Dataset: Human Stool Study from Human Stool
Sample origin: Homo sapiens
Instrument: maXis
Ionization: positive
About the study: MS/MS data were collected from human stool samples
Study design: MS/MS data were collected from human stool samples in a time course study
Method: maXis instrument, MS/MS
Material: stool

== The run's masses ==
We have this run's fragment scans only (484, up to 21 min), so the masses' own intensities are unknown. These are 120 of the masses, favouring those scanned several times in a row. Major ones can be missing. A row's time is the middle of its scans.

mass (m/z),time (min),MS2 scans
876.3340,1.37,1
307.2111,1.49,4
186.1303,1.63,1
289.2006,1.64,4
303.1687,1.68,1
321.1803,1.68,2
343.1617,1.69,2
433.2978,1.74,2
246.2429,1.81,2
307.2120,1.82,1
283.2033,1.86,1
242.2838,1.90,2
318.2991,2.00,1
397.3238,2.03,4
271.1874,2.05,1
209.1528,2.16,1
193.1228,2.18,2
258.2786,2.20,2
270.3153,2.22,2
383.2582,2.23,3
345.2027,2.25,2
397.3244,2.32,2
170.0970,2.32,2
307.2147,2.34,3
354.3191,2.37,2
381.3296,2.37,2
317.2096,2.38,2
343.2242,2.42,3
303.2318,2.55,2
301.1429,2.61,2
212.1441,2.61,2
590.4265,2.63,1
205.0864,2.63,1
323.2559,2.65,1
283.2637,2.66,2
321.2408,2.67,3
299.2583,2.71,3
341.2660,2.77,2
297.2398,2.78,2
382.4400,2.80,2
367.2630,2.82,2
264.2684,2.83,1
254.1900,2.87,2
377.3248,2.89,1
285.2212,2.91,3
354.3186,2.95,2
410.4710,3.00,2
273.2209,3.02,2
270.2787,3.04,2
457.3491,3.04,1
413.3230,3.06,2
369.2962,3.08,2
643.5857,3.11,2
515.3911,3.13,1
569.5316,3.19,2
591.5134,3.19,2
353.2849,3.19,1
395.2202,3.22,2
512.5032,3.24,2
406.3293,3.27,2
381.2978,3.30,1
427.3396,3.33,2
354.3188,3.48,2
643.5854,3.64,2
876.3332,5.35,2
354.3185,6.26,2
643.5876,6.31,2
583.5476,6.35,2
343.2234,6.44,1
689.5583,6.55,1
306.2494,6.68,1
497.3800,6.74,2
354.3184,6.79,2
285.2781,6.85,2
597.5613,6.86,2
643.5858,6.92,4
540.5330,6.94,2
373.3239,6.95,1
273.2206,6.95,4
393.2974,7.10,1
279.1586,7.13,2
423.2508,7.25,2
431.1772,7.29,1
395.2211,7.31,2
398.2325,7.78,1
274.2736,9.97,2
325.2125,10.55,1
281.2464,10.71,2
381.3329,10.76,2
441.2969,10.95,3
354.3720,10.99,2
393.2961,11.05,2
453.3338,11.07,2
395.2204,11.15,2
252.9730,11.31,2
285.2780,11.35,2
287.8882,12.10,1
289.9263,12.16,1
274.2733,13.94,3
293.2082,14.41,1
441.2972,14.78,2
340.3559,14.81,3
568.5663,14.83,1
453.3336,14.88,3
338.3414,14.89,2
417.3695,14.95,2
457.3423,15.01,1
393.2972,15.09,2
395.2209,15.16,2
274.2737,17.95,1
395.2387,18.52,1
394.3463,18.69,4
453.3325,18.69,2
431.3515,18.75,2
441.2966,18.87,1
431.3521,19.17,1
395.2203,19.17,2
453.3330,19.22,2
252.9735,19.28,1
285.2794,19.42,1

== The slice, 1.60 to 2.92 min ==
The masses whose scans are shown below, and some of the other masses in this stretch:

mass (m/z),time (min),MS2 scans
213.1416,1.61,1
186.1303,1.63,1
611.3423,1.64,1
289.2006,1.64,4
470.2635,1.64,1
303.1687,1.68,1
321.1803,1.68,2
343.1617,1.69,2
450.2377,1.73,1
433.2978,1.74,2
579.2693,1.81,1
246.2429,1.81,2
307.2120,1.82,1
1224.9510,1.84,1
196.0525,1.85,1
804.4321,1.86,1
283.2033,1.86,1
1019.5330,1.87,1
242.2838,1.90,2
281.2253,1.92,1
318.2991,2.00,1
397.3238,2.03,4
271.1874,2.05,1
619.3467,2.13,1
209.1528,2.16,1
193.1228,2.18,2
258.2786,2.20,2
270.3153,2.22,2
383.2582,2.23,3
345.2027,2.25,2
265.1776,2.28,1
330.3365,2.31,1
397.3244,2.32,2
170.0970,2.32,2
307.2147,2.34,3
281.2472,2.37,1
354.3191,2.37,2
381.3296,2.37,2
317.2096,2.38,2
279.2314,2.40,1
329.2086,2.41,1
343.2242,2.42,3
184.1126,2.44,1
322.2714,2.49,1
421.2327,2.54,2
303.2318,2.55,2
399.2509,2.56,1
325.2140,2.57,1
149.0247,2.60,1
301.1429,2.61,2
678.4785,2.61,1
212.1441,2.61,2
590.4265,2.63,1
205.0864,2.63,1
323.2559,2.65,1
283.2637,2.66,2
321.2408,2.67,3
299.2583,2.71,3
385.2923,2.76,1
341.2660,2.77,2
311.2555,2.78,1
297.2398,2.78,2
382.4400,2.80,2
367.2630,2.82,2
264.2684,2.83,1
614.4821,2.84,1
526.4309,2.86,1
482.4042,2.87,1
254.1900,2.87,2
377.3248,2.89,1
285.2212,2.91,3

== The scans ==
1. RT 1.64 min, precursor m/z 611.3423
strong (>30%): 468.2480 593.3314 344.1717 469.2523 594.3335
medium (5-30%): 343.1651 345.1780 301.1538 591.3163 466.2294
Likely formula C33H46N4O7 ([M+H]+, ion C33H47N4O7+). Likely class: Tetrapyrroles and derivatives.
Fragment ions:
  m/z 593.3314 C33H45N4O6+ loss of H2O
  m/z 466.2294 C26H32N3O5+ loss of C7H15NO2
  m/z 344.1717 C16H26NO7+
Possible structures for C33H46N4O7 [M+H]+ (probability):
  CCC1C(C=C2NC(Cc3[nH]c(CC4NC(=O)C(C(C)O)=C4C)c(C)c3CCC(=O)O)=C(CCC(=O)O)C2C)NC(=O)C1C, p=0.06
  CC=C1C(O)NC(Cc2[nH]c(C=c3[nH]c(=C(O)C4NC(=O)C(C)C4CC)c(C)c3CCC(=O)O)c(CCC(=O)O)c2C)C1C, p=0.06
  something else, p=0.88

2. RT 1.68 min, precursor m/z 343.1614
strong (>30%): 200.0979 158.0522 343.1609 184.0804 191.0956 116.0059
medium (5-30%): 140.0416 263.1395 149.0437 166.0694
The ion is C17H24N2NaO4+. Another ion of the same compound would help confirm this.

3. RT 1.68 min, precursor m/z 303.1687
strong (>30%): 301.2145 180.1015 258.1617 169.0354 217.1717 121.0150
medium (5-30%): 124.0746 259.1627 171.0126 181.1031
Best ion formula, uncertain: C17H23N2O3+. Another ion of the same compound would help confirm this. Much of the strong signal is not assigned to this ion.

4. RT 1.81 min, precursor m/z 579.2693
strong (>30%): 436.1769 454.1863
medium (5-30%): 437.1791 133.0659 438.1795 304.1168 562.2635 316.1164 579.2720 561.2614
Losses from the precursor: H2O to 561.2614. Tentative formulas, best first: C32H39N2O8+ 0.59. Top candidate: [M+H]+ of C32H38N2O8. If C32H39N2O8+: peaks explained: 561.2614 C32H37N2O7+, 454.1863 C25H28NO7+, 436.1769 C25H26NO6+, 316.1164 C17H18NO5+, 304.1168 C16H18NO5+, 133.0659 C9H9O+. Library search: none.

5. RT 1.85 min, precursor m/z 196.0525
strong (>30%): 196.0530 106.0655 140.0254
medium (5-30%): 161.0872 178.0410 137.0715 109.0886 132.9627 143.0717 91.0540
Likely formula C10H10ClNO ([M+H]+, ion C10H11ClNO+).

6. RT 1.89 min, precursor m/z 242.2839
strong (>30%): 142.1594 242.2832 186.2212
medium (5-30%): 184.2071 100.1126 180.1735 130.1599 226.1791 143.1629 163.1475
Tetrabutylammonium, CCCC[N+](CCCC)(CCCC)CCCC; C16H36N, [M]+. No standard was run. Likely class: Organonitrogen compounds.
Fragment ions:
  m/z 242.2832 precursor
  m/z 186.2212 C12H28N+ loss of C4H8
  m/z 184.2071 C12H26N+ loss of C4H10
  m/z 142.1594 C9H20N+ loss of C7H16
  m/z 130.1599 C8H20N+ loss of C8H16
  m/z 100.1126 C6H14N+ loss of C10H22
Possible structures for C16H36N [M]+ (probability):
  Tetrabutylammonium, CCCC[N+](CCCC)(CCCC)CCCC, p=0.91
  something else, p=0.09

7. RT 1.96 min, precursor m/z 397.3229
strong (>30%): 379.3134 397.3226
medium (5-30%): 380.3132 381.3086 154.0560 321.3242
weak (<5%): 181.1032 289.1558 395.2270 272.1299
Losses from the precursor: H2O to 379.3134. Tentative formulas, best first: C26H41N2O+ 0.47. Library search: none.

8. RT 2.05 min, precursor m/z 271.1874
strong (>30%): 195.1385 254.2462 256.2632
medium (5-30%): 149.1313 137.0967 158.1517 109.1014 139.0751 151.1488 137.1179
By mass alone: 151.1488 C11H19+. No formula scored well. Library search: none.

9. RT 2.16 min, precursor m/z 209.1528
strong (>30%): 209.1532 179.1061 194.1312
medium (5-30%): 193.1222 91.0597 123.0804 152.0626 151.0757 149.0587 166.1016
Best ion formula, uncertain: C13H21O2+.

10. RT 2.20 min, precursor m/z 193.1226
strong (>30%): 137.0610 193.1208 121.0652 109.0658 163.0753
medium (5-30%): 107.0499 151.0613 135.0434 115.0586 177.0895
The ion is C12H17O2+.
Fragment ions:
  m/z 193.1208 precursor
  m/z 177.0895 C11H13O2+ loss of CH4
  m/z 163.0753 C10H11O2+ loss of C2H6
  m/z 137.0610 C8H9O2+ loss of C4H8
  m/z 135.0434 C8H7O2+ loss of C4H10
  m/z 121.0652 C8H9O+ loss of C4H8O
  m/z 109.0658 C7H9O+ loss of C5H8O
  m/z 107.0499 C7H7O+ loss of C5H10O

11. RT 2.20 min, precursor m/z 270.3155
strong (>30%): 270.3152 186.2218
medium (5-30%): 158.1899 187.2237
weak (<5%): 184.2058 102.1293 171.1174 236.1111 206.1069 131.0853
The ion is C18H40N+.
Fragment ions:
  m/z 270.3152 precursor
  m/z 186.2218 C12H28N+ loss of C6H12
  m/z 184.2058 C12H26N+ loss of C6H14
  m/z 158.1899 C10H24N+ loss of C8H16
  m/z 102.1293 C6H16N+ loss of C12H24

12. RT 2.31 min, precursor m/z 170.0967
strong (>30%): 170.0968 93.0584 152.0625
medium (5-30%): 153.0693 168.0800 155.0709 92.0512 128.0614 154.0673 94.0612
The ion is C12H12N+.
Fragment ions:
  m/z 170.0968 precursor
  m/z 153.0693 C12H9+ loss of NH3
  m/z 92.0512 C6H6N+ loss of C6H6

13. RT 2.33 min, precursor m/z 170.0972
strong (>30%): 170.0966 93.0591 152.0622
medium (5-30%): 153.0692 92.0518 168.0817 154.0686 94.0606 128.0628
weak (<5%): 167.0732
The ion is C12H12N+.
Fragment ions:
  m/z 170.0966 precursor
  m/z 153.0692 C12H9+ loss of NH3

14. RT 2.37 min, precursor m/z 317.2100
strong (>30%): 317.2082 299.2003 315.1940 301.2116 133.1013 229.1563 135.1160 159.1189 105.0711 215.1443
The ion is C20H29O3+.
Fragment ions:
  m/z 317.2082 precursor
  m/z 299.2003 C20H27O2+ loss of H2O
  m/z 229.1563 C16H21O+ loss of C4H8O2
  m/z 215.1443 C15H19O+ loss of C5H10O2
  m/z 135.1160 C10H15+ loss of C10H14O3
  m/z 133.1013 C10H13+ loss of C10H16O3
  m/z 105.0711 C8H9+
Possible structures for C20H28O3 [M+H]+ (probability):
  CC(C)(O)c1ccc2c(c1)CCC1C(C)(C(=O)O)CCCC21C, p=0.16
  12-hydroxy-kaura-9(11),16-dien-18-oic acid, C=C1CC23CCC4C(C)(C(=O)O)CCCC4(C)C2=CC(O)C1C3, p=0.09
  CC(C)c1ccc2c(c1)C(O)CC1C(C)(C(=O)O)CCCC21C, p=0.06
  something else, p=0.69

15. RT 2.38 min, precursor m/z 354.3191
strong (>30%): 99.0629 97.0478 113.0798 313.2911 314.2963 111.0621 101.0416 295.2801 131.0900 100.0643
No formula scored well. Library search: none.

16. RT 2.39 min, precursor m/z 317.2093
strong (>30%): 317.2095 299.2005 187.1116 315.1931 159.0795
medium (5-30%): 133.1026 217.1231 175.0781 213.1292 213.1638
Likely formula C20H28O3 ([M+H]+, ion C20H29O3+).
Fragment ions:
  m/z 317.2095 precursor
  m/z 299.2005 C20H27O2+ loss of H2O
  m/z 217.1231 C14H17O2+ loss of C6H12O
  m/z 213.1638 C16H21+ loss of C4H8O3
  m/z 213.1292 C15H17O+ loss of C5H12O2
  m/z 187.1116 C13H15O+ loss of C7H14O2
  m/z 159.0795 C11H11O+ loss of C9H18O2
  m/z 133.1026 C10H13+ loss of C10H16O3
Possible structures for C20H28O3 [M+H]+ (probability):
  5,6-epoxyretinoate, CC(C=CC12OC1(C)CCCC2(C)C)=CC=CC(C)=CC(=O)O, p=0.24
  something else, p=0.76

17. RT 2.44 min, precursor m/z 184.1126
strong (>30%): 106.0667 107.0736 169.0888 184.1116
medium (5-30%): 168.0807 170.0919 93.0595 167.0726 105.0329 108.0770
[M+H]+ of C13H13N; a weak lead is 4-methyl-N-phenylaniline, Cc1ccc(Nc2ccccc2)cc1 or something close to it. Likely class: Benzene and substituted derivatives.
Fragment ions:
  m/z 184.1116 precursor
  m/z 168.0807 C12H10N+ loss of CH4
  m/z 106.0667 C7H8N+ loss of C6H6

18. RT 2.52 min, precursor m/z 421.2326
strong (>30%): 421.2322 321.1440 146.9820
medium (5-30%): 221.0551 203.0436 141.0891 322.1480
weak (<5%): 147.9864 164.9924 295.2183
Likely formula C18H39O7P ([M+Na]+, ion C18H39NaO7P+).
Fragment ions:
  m/z 421.2322 precursor
  m/z 321.1440 C12H27NaO6P+ loss of C6H12O
  m/z 203.0436 C6H13NaO4P+
  m/z 164.9924 C2H7NaO5P+
  m/z 146.9820 C2H5NaO4P+
  m/z 141.0891 C6H14NaO2+
Possible structures for C18H39O7P [M+Na]+ (probability):
  Tri(butoxyethyl)phosphate, CCCCOCCOP(=O)(OCCOCCCC)OCCOCCCC, p=0.16
  something else, p=0.84

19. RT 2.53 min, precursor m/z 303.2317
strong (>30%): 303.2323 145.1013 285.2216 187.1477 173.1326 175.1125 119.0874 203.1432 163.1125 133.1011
The ion is C20H31O2+.
Fragment ions:
  m/z 303.2323 precursor
  m/z 285.2216 C20H29O+ loss of H2O
  m/z 203.1432 C14H19O+ loss of C6H12O
  m/z 187.1477 C14H19+ loss of C6H12O2
  m/z 175.1125 C12H15O+ loss of C8H16O
  m/z 173.1326 C13H17+ loss of C7H14O2
  m/z 163.1125 C11H15O+ loss of C9H16O
  m/z 145.1013 C11H13+ loss of C9H18O2
  m/z 133.1011 C10H13+ loss of C10H18O2
  m/z 119.0874 C9H11+ loss of C11H20O2

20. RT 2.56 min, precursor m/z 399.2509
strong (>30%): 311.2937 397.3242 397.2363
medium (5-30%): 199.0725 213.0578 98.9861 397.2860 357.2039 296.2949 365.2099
The ion is C18H40O7P+. Another ion of the same compound would help confirm this. Much of the strong signal is not assigned to this ion.

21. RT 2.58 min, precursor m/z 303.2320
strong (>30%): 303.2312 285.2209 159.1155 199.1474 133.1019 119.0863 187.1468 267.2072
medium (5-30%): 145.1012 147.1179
The ion is C20H31O2+.
Fragment ions:
  m/z 303.2312 precursor
  m/z 285.2209 C20H29O+ loss of H2O
  m/z 199.1474 C15H19+ loss of C5H12O2
  m/z 187.1468 C14H19+ loss of C6H12O2
  m/z 159.1155 C12H15+ loss of C8H16O2
  m/z 147.1179 C11H15+ loss of C9H16O2
  m/z 145.1012 C11H13+ loss of C9H18O2
  m/z 133.1019 C10H13+ loss of C10H18O2
  m/z 119.0863 C9H11+ loss of C11H20O2

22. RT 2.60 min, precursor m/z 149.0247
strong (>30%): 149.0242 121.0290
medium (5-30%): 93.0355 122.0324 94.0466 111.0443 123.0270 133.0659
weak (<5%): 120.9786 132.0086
The ion is C8H5O3+. A better scan would help confirm this.

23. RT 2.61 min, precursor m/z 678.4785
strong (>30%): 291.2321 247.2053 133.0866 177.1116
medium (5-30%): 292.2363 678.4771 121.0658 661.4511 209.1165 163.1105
Likely formula C35H64O11 ([M+NH4]+, ion C35H68NO11+).
Fragment ions:
  m/z 678.4771 precursor
  m/z 661.4511 C35H65O11+ loss of NH3
  m/z 291.2321 C19H31O2+
  m/z 247.2053 C17H27O+
  m/z 209.1165 C12H17O3+
  m/z 177.1116 C8H17O4+
  m/z 163.1105 C11H15O+
  m/z 133.0866 C6H13O3+
  m/z 121.0658 C8H9O+
Possible structures for C35H64O11 [M+NH4]+ (probability):
  CCCCCCCCCc1ccc(OCCOCCOCCOCCOCCOCCOCCOCCOCCOCCO)cc1, p=0.27
  CCCCCCC(C)(C)c1ccc(OCCOCCOCCOCCOCCOCCOCCOCCOCCOCCO)cc1, p=0.16
  CC(C)CC(C)CC(C)c1ccc(OCCOCCOCCOCCOCCOCCOCCOCCOCCOCCO)cc1, p=0.04
  something else, p=0.53

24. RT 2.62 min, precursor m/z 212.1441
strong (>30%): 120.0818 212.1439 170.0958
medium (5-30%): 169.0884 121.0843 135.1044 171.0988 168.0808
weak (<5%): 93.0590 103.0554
The ion is C15H18N+. Likely class: Benzene and substituted derivatives.
Fragment ions:
  m/z 212.1439 precursor
  m/z 170.0958 C12H12N+ loss of C3H6
  m/z 168.0808 C12H10N+ loss of C3H8
  m/z 120.0818 C8H10N+ loss of C7H8
  m/z 103.0554 C8H7+ loss of C7H11N

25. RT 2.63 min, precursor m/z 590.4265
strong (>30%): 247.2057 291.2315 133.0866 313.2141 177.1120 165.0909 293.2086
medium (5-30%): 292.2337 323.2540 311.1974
[M+NH4]+ of C31H56O9; a weak lead is CCCCCCCCCc1ccc(OCCOCCOCCOCCOCCOCCOCCOCCO)cc1 or something close to it.
Fragment ions:
  m/z 313.2141 C21H29O2+
  m/z 311.1974 C21H27O2+
  m/z 293.2086 C18H29O3+
  m/z 291.2315 C19H31O2+
  m/z 247.2057 C17H27O+
  m/z 165.0909 C10H13O2+
Possible structures for C31H56O9 [M+NH4]+ (probability):
  CCCCCCC(C)(C)c1ccc(OCCOCCOCCOCCOCCOCCOCCOCCO)cc1, p=0.19
  CCCCCCCCCc1ccc(OCCOCCOCCOCCOCCOCCOCCOCCO)cc1, p=0.19
  something else, p=0.62

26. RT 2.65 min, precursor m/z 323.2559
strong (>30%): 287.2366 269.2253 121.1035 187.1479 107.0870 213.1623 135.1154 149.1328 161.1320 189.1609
The ion is C20H35O3+.
Fragment ions:
  m/z 287.2366 C20H31O+ loss of 2 H2O
  m/z 269.2253 C20H29+ loss of 3 H2O
  m/z 161.1320 C12H17+ loss of C8H18O3
  m/z 149.1328 C11H17+ loss of C9H18O3
  m/z 135.1154 C10H15+ loss of C10H20O3
  m/z 107.0870 C8H11+

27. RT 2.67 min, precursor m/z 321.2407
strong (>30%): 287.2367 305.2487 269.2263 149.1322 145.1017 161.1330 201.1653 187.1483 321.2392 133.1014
Best ion formula, uncertain: C18H34NaO3+.
Fragment ions:
  m/z 321.2392 precursor
  m/z 201.1653 C15H21+
  m/z 161.1330 C12H17+
  m/z 149.1322 C11H17+
  m/z 145.1017 C11H13+
  m/z 133.1014 C10H13+

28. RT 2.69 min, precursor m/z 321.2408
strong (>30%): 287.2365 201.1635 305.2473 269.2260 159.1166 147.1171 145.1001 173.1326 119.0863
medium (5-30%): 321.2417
The ion is C20H33O3+. A better scan would help confirm this.
Fragment ions:
  m/z 321.2417 precursor
  m/z 201.1635 C15H21+ loss of C5H12O3
  m/z 173.1326 C13H17+ loss of C7H16O3
  m/z 159.1166 C12H15+ loss of C8H18O3
  m/z 147.1171 C11H15+ loss of C9H18O3
  m/z 145.1001 C11H13+ loss of C9H20O3
  m/z 119.0863 C9H11+

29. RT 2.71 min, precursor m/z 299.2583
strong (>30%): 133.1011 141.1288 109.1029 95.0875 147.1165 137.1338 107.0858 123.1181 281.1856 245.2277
Best ion formula, uncertain: C18H35O3+.
Fragment ions:
  m/z 245.2277 C18H29+ loss of 3 H2O
  m/z 147.1165 C11H15+
  m/z 141.1288 C9H17O+ loss of C9H18O2
  m/z 137.1338 C10H17+ loss of C8H18O3
  m/z 133.1011 C10H13+
  m/z 123.1181 C9H15+ loss of C9H20O3
  m/z 109.1029 C8H13+ loss of C10H22O3
  m/z 107.0858 C8H11+

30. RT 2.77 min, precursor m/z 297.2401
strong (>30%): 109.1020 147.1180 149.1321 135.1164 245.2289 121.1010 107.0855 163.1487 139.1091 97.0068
By mass alone: 109.1020 C8H13+. Tentative formulas, best first: C18H33O3+ 0.30. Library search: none.

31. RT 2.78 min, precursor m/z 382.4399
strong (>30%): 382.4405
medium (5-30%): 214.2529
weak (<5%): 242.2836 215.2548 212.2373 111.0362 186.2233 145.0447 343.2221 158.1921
[M]+ of C26H56N; probably Didodecyl-dimethylammonium, CCCCCCCCCCCC[N+](C)(C)CCCCCCCCCCCC or a near isomer. Likely class: Organonitrogen compounds.
Fragment ions:
  m/z 382.4405 precursor
  m/z 242.2836 C16H36N+ loss of C10H20
  m/z 214.2529 C14H32N+ loss of C12H24
  m/z 212.2373 C14H30N+ loss of C12H26
  m/z 186.2233 C12H28N+ loss of C14H28
  m/z 158.1921 C10H24N+
Possible structures for C26H56N [M]+ (probability):
  Didodecyl-dimethylammonium, CCCCCCCCCCCC[N+](C)(C)CCCCCCCCCCCC, p=0.43
  something else, p=0.57

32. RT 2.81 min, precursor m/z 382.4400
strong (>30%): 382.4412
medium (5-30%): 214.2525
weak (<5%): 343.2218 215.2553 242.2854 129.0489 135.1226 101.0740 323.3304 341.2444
[M]+ of C26H56N; probably Didodecyl-dimethylammonium, CCCCCCCCCCCC[N+](C)(C)CCCCCCCCCCCC or a near isomer.
Fragment ions:
  m/z 382.4412 precursor
  m/z 242.2854 C16H36N+ loss of C10H20
  m/z 214.2525 C14H32N+ loss of C12H24
Possible structures for C26H56N [M]+ (probability):
  Didodecyl-dimethylammonium, CCCCCCCCCCCC[N+](C)(C)CCCCCCCCCCCC, p=0.43
  something else, p=0.57

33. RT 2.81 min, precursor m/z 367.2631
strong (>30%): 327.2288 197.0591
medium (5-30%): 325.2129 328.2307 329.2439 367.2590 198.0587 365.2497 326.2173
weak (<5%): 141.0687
Best ion formula, uncertain: C25H35O2+.
Fragment ions:
  m/z 367.2590 precursor
  m/z 329.2439 C22H33O2+ loss of C3H2
  m/z 327.2288 C22H31O2+ loss of C3H4
  m/z 325.2129 C22H29O2+ loss of C3H6
  m/z 197.0591 C13H9O2+ loss of C12H26
  m/z 141.0687 C11H9+

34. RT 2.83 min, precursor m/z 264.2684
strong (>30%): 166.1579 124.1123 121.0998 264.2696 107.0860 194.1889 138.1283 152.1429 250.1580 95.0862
Likely formula C18H33N ([M+H]+, ion C18H34N+).
Fragment ions:
  m/z 264.2696 precursor
  m/z 194.1889 C13H24N+ loss of C5H10
  m/z 166.1579 C11H20N+ loss of C7H14
  m/z 152.1429 C10H18N+ loss of C8H16
  m/z 138.1283 C9H16N+ loss of C9H18
  m/z 124.1123 C8H14N+ loss of C10H20
  m/z 121.0998 C9H13+ loss of C9H21N
  m/z 107.0860 C8H11+ loss of C10H23N
  m/z 95.0862 C7H11+ loss of C11H23N
Possible structures for C18H33N [M+H]+ (probability):
  octadec-10-enenitrile, CCCCCCCC=CCCCCCCCCC#N, p=0.25
  something else, p=0.75

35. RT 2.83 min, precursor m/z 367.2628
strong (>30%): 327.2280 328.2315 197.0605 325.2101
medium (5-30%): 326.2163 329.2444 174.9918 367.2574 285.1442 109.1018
Best ion formula, uncertain: C25H35O2+. The call may need more than this one scan. Much of the strong signal is not assigned to this ion.

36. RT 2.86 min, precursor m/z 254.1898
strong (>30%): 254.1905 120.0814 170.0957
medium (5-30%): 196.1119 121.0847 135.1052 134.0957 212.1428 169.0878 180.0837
The ion is C18H24N+.
Fragment ions:
  m/z 254.1905 precursor
  m/z 212.1428 C15H18N+ loss of C3H6
  m/z 196.1119 C14H14N+ loss of C4H10
  m/z 170.0957 C12H12N+ loss of C6H12
  m/z 134.0957 C9H12N+ loss of C9H12
  m/z 120.0814 C8H10N+ loss of C10H14

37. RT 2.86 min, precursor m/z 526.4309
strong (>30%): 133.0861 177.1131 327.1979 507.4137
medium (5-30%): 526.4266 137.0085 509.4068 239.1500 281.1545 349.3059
Losses from the precursor: NH3 to 509.4068. No formula scored well. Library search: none.

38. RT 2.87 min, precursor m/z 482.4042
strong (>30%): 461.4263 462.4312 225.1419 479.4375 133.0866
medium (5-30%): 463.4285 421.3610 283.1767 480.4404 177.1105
No formula scored well. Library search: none.

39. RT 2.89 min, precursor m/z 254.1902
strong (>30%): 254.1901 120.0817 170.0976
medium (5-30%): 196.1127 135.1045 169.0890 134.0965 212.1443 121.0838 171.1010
The ion is C18H24N+.
Fragment ions:
  m/z 254.1901 precursor
  m/z 212.1443 C15H18N+ loss of C3H6
  m/z 196.1127 C14H14N+ loss of C4H10
  m/z 170.0976 C12H12N+ loss of C6H12
  m/z 134.0965 C9H12N+ loss of C9H12
  m/z 120.0817 C8H10N+ loss of C10H14

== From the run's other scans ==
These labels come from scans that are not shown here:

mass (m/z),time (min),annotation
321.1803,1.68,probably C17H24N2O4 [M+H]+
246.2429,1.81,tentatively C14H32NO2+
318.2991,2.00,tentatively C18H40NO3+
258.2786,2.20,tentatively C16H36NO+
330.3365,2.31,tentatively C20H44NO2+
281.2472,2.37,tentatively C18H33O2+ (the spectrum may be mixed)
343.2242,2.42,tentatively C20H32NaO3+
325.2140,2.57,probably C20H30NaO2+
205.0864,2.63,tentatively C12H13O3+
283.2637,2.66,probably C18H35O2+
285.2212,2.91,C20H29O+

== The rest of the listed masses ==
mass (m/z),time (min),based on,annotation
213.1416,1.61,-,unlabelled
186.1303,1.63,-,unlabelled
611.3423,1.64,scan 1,probably C33H46N4O7 [M+H]+
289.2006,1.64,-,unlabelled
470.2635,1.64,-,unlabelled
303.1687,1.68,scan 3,tentatively C17H23N2O3+ (the spectrum may be mixed)
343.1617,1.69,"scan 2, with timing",probably [M+Na]+ of the molecule that gives 321.1803 (C17H24N2O4)
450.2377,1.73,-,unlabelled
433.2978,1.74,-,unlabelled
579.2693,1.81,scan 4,unlabelled
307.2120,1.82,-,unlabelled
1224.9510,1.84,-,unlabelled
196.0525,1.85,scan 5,probably C10H10ClNO [M+H]+
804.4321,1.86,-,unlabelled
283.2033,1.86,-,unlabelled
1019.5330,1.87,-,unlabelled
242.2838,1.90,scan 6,"Tetrabutylammonium, C16H36N [M]+, usually a lab contaminant"
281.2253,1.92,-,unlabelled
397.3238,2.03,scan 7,unlabelled
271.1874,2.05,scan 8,unlabelled
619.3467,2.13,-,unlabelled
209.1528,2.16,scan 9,tentatively C13H21O2+
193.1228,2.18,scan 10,C12H17O2+
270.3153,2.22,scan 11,C18H40N+
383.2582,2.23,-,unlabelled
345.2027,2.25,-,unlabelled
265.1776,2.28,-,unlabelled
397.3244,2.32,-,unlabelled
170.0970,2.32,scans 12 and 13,C12H12N+
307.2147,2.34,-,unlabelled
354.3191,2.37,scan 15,unlabelled
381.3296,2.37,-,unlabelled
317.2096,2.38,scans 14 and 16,probably C20H28O3 [M+H]+
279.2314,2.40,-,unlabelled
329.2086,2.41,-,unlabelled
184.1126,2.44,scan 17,"tentatively 4-methyl-N-phenylaniline or an isomer, C13H13N [M+H]+, usually a lab contaminant"
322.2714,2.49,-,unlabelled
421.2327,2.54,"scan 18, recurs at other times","probably C18H39O7P [M+Na]+ (perhaps background, or a peak's tail)"
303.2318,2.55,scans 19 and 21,C20H31O2+
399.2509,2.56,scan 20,probably C18H40O7P+ (the spectrum may be mixed)
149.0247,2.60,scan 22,probably C8H5O3+
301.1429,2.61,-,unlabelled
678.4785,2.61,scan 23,probably C35H64O11 [M+NH4]+
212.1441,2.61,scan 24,C15H18N+
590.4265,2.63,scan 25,"tentatively CCCCCCCCCc1ccc(OCCOCCOCCOCCOCCOCCOCCOCCO)cc1 or an isomer, C31H56O9 [M+NH4]+, usually a lab contaminant"
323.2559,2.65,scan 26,C20H35O3+
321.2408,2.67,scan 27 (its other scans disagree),tentatively C18H34NaO3+
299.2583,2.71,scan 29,tentatively C18H35O3+
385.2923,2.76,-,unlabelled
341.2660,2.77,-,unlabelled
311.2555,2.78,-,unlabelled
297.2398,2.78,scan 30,unlabelled
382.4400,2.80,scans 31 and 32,"likely Didodecyl-dimethylammonium or an isomer, C26H56N [M]+, usually a lab contaminant"
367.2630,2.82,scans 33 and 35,tentatively C25H35O2+
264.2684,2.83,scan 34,probably C18H33N [M+H]+
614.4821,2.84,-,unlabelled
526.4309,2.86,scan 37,unlabelled
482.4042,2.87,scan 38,unlabelled
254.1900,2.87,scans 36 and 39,C18H24N+
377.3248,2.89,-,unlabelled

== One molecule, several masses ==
- At 1.68 min, 2 masses probably come from one molecule, C17H24N2O4: 321.1803 [M+H]+ and 343.1617 [M+Na]+.